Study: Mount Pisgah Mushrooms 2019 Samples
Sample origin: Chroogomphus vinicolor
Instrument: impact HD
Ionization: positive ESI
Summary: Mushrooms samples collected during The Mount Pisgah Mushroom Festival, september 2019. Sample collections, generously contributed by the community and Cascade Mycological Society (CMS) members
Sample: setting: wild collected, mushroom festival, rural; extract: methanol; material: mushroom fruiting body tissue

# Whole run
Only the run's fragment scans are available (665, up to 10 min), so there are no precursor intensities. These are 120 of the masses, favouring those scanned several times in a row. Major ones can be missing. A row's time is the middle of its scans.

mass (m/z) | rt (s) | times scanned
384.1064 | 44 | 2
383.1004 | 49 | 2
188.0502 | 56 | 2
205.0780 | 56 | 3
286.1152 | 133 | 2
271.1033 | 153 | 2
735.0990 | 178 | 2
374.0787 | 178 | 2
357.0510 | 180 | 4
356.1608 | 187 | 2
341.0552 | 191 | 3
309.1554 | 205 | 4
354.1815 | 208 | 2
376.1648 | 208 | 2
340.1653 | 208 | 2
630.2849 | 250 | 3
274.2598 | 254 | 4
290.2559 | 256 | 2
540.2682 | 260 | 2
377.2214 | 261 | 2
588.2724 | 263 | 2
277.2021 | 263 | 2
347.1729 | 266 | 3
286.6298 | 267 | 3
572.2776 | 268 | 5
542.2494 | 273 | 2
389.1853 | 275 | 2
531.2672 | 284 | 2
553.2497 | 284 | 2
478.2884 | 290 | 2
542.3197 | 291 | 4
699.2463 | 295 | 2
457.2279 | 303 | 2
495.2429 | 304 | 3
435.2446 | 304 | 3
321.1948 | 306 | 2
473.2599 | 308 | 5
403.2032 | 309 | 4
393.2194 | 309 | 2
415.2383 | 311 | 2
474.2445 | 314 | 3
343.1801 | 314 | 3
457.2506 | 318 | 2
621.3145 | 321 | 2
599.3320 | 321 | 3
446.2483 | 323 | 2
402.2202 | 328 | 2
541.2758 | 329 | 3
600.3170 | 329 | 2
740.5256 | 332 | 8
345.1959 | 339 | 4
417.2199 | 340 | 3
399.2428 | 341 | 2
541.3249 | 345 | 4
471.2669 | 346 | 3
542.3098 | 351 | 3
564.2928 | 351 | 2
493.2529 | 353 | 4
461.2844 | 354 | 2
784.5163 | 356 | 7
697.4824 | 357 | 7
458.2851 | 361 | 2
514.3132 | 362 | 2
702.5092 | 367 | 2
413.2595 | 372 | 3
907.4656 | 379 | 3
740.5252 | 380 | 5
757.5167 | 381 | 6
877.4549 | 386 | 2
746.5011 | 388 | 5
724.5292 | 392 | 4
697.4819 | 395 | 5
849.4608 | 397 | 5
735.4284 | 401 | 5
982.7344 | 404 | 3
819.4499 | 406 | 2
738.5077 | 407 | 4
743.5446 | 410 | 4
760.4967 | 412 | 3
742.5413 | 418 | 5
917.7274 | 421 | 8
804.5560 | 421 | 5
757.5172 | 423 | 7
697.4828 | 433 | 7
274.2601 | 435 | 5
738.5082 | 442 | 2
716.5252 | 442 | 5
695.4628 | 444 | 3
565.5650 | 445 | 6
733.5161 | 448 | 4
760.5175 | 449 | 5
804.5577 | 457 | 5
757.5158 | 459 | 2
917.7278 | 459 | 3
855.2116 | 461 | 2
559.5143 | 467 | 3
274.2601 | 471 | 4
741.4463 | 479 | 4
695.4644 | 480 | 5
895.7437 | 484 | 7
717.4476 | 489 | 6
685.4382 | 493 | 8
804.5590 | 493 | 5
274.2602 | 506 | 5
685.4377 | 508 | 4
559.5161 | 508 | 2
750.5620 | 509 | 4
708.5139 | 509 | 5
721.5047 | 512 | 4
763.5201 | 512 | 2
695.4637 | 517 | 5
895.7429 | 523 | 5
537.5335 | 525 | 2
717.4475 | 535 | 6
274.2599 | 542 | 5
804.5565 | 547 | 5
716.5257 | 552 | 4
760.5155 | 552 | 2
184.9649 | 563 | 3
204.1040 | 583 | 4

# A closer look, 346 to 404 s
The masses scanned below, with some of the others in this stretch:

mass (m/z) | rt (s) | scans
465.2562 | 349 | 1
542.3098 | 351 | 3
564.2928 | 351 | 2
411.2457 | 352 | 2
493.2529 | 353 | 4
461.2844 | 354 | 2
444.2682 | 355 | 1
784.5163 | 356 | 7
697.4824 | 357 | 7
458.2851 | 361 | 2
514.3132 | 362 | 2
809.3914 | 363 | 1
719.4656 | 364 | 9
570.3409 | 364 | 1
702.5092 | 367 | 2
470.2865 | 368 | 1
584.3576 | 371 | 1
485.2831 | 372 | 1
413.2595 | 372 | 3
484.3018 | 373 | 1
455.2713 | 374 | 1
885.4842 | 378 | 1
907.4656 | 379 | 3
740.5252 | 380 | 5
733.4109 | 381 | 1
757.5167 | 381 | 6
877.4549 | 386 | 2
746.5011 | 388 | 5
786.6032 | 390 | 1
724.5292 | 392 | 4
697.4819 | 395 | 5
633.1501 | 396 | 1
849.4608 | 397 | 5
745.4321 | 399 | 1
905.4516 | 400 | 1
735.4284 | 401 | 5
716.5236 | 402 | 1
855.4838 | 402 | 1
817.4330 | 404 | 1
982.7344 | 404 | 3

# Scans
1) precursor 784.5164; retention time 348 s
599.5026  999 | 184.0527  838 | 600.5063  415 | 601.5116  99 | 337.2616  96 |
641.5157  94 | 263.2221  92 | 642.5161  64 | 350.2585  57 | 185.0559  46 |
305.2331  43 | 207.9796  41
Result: Probably PS 34:1, C40H76NO10P, as [M+Na]+. Another ion of the same compound would help confirm this.
Fragment ions: m/z 305.2331 C16H33O5+; m/z 263.2221 C14H31O4+

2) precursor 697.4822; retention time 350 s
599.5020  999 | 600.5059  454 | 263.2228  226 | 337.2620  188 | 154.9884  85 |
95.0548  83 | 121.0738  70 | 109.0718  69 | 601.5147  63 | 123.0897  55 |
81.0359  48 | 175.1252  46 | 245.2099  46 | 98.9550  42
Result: Likely formula C39H69O8P ([M+H]+, ion C39H70O8P+). Class: Glycerophospholipids.
Fragment ions: m/z 599.5020 C39H67O4+; m/z 263.2228 C14H31O4+; m/z 245.2099 C14H29O3+; m/z 154.9884 C6H4O3P+

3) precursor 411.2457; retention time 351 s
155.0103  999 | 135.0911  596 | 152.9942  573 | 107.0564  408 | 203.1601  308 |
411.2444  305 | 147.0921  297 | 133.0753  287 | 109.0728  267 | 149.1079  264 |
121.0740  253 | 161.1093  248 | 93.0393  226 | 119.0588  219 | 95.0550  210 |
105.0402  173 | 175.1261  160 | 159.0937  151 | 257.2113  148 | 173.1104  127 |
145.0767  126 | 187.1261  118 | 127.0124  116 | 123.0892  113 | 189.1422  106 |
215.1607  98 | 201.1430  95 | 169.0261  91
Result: Low-mass fragments fit 147.0921 C9H11N2+, 135.0911 C8H11N2+, 133.0753 C8H9N2+.

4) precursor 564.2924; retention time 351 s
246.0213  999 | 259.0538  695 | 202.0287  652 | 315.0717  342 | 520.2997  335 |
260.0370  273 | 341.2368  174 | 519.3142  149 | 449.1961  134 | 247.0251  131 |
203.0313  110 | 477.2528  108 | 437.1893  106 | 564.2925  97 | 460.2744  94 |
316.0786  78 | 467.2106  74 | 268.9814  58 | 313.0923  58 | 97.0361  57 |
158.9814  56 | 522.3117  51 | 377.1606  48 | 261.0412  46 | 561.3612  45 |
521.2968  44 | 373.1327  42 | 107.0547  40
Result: Tentative formulas, best first: C24H48NNaO10P+, score 0.11. Losses from the precursor: CO2 to 520.2997.

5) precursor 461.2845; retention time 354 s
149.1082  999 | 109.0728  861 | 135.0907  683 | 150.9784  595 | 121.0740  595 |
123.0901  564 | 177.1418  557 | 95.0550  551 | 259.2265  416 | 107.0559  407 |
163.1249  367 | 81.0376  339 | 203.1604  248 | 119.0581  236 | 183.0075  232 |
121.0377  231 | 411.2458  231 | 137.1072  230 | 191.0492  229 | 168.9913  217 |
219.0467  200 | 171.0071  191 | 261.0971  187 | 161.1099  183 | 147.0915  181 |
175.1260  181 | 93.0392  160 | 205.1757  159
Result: Low-mass fragments fit 147.0915 C9H11N2+, 137.1072 C8H13N2+.

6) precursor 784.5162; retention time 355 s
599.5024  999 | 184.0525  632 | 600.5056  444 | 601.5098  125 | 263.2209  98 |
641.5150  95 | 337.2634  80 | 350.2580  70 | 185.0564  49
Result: Probably PS 34:1, C40H76NO10P, as [M+Na]+. Another ion of the same compound would help confirm this.
Fragment ions: m/z 263.2209 C14H31O4+

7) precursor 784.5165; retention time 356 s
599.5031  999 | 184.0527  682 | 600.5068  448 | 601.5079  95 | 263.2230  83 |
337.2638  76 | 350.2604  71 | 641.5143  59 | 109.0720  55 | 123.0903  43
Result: Probably PS 34:1, C40H76NO10P, as [M+Na]+. Another ion of the same compound would help confirm this.
Fragment ions: m/z 263.2230 C14H31O4+

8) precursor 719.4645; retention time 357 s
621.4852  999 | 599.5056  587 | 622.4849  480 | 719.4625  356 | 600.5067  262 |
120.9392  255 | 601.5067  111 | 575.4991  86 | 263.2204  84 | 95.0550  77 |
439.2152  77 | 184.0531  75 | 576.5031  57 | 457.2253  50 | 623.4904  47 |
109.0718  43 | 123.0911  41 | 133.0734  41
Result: Tentative composition C39H69NaO8P+.

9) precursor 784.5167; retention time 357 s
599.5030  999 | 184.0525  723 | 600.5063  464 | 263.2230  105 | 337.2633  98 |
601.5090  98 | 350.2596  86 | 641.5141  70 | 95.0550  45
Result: A weak lead: PS 34:1, C40H76NO10P, [M+Na]+. Another ion of the same compound would help confirm this.
Fragment ions: m/z 263.2230 C14H31O4+

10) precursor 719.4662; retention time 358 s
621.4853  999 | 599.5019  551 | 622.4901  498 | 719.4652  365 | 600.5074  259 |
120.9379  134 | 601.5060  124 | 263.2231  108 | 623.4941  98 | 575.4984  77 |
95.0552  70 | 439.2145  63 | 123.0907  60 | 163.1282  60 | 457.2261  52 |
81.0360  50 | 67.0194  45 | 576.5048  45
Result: Tentative composition C39H69NaO8P+.
Fragment ions: m/z 719.4652 C39H69NaO8P+ (precursor); m/z 621.4853 C39H66NaO4+; m/z 599.5019 C37H68NaO4+; m/z 263.2231 C14H31O4+

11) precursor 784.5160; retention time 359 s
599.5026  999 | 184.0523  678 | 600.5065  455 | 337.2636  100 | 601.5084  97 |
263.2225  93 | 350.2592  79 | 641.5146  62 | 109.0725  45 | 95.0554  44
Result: A weak lead: PS 34:1, C40H76NO10P, [M+Na]+. Another ion of the same compound would help confirm this.
Fragment ions: m/z 263.2225 C14H31O4+

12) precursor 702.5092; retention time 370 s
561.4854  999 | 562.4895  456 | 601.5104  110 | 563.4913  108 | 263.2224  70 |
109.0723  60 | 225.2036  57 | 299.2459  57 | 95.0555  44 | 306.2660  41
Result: Level 3: PE 33:2 | C38H72NO8P | [M+H]+. Only the total of carbons and double bonds is known.
Fragment ions: m/z 561.4854 C36H65O4+; m/z 263.2224 C14H31O4+

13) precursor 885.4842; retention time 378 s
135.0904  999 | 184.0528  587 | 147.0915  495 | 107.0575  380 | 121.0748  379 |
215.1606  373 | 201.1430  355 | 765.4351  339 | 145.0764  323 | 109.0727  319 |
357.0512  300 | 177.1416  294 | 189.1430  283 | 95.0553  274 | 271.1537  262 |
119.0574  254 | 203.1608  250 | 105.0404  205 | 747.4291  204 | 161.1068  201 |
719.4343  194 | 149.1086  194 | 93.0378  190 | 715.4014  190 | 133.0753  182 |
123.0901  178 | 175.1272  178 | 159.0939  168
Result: Low-mass fragments fit 161.1068 C10H13N2+, 147.0915 C9H11N2+, 145.0764 C9H9N2+, 133.0753 C8H9N2+.

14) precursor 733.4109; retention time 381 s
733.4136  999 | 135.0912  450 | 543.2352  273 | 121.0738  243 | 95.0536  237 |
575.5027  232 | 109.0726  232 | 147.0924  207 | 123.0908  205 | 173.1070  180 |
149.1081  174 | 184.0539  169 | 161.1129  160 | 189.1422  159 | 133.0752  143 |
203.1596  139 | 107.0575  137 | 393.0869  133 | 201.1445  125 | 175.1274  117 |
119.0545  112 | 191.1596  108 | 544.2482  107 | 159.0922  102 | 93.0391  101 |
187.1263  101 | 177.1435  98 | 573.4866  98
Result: Low-mass fragments fit 173.1070 C11H13N2+, 135.0912 C8H11N2+, 133.0752 C8H9N2+, 123.0908 C7H11N2+.

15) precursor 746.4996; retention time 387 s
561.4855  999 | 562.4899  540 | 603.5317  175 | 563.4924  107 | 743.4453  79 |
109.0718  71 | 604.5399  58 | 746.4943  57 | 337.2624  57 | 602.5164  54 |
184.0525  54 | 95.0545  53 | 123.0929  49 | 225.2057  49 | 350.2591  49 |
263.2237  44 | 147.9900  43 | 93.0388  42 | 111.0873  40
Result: phosphatidylserine; PS 33:2; C39H72NO10P; [M+H]+. Only the total of carbons and double bonds is known.
Fragment ions: m/z 746.4943 C39H73NO10P+ (precursor); m/z 602.5164 C38H68NO4+; m/z 561.4855 C36H65O4+

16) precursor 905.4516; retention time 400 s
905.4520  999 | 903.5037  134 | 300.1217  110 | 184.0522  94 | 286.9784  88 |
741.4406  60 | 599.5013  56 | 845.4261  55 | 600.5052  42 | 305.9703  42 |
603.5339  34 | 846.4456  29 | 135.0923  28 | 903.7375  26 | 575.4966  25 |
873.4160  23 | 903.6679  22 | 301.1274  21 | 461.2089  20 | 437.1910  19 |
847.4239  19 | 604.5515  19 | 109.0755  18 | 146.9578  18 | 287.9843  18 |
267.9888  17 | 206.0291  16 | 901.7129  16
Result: Tentative composition C45H70NaO17+.

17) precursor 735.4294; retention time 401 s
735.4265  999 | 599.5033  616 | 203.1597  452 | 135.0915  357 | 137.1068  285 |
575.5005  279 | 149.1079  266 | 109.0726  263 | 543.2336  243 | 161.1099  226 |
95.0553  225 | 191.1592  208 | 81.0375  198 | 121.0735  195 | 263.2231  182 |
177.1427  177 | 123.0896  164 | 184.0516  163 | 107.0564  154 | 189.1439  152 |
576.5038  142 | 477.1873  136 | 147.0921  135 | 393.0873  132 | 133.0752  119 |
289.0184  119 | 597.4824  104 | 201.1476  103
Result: Low-mass fragments fit 147.0921 C9H11N2+, 137.1068 C8H13N2+, 135.0915 C8H11N2+, 133.0752 C8H9N2+.

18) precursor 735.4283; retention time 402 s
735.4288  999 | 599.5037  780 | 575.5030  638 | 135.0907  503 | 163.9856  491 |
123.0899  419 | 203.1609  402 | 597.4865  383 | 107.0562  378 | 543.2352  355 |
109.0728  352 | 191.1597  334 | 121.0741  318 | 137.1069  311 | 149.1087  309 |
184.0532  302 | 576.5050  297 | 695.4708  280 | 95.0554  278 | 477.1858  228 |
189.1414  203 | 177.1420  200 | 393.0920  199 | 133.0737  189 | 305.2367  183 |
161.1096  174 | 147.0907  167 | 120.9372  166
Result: Low-mass fragments fit 137.1069 C8H13N2+.

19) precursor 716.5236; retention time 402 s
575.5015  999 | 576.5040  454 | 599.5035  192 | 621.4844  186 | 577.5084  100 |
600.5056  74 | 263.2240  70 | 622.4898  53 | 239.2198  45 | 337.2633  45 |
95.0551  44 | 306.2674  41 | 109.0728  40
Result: Lipid: PE 34:2 (C39H74NO8P, [M+H]+). Sum composition; the individual chains are not resolved.
Fragment ions: m/z 621.4844 C34H70O7P+; m/z 575.5015 C37H67O4+

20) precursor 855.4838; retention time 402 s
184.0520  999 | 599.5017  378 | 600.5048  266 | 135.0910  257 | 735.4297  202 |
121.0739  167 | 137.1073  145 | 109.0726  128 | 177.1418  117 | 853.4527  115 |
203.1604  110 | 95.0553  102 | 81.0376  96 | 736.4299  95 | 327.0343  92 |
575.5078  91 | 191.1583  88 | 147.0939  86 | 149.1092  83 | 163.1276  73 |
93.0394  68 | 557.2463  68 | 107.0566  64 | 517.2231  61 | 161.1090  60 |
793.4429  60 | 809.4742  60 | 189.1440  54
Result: Low-mass fragments fit 137.1073 C8H13N2+, 135.0910 C8H11N2+.

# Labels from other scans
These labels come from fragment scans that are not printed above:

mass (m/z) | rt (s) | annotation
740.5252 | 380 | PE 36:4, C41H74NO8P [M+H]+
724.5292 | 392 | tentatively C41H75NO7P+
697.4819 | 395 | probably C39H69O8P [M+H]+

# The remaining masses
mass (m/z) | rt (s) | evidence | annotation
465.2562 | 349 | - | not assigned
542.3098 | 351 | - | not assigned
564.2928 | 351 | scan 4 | not assigned
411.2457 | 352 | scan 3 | not assigned
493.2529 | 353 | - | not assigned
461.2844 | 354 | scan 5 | not assigned
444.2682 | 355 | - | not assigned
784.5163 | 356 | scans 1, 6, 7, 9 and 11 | likely PS 34:1, C40H76NO10P [M+Na]+
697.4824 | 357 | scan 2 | probably C39H69O8P [M+H]+
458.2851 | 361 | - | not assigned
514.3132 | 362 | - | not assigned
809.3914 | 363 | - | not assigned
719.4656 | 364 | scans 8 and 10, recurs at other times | tentatively C39H69NaO8P+ (perhaps background, or a peak's tail)
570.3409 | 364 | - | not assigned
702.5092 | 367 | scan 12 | PE 33:2, C38H72NO8P [M+H]+
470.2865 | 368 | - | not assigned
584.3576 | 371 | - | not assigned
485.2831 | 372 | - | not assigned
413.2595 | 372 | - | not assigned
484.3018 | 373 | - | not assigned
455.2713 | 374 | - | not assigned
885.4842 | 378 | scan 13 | not assigned
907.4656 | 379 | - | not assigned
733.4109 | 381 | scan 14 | not assigned
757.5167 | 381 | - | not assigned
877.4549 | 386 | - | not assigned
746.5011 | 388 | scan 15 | PS 33:2, C39H72NO10P [M+H]+
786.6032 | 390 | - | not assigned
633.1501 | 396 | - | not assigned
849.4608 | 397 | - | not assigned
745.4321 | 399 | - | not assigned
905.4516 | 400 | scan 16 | tentatively C45H70NaO17+
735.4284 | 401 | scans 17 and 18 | not assigned
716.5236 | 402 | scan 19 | PE 34:2, C39H74NO8P [M+H]+
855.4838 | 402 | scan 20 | not assigned
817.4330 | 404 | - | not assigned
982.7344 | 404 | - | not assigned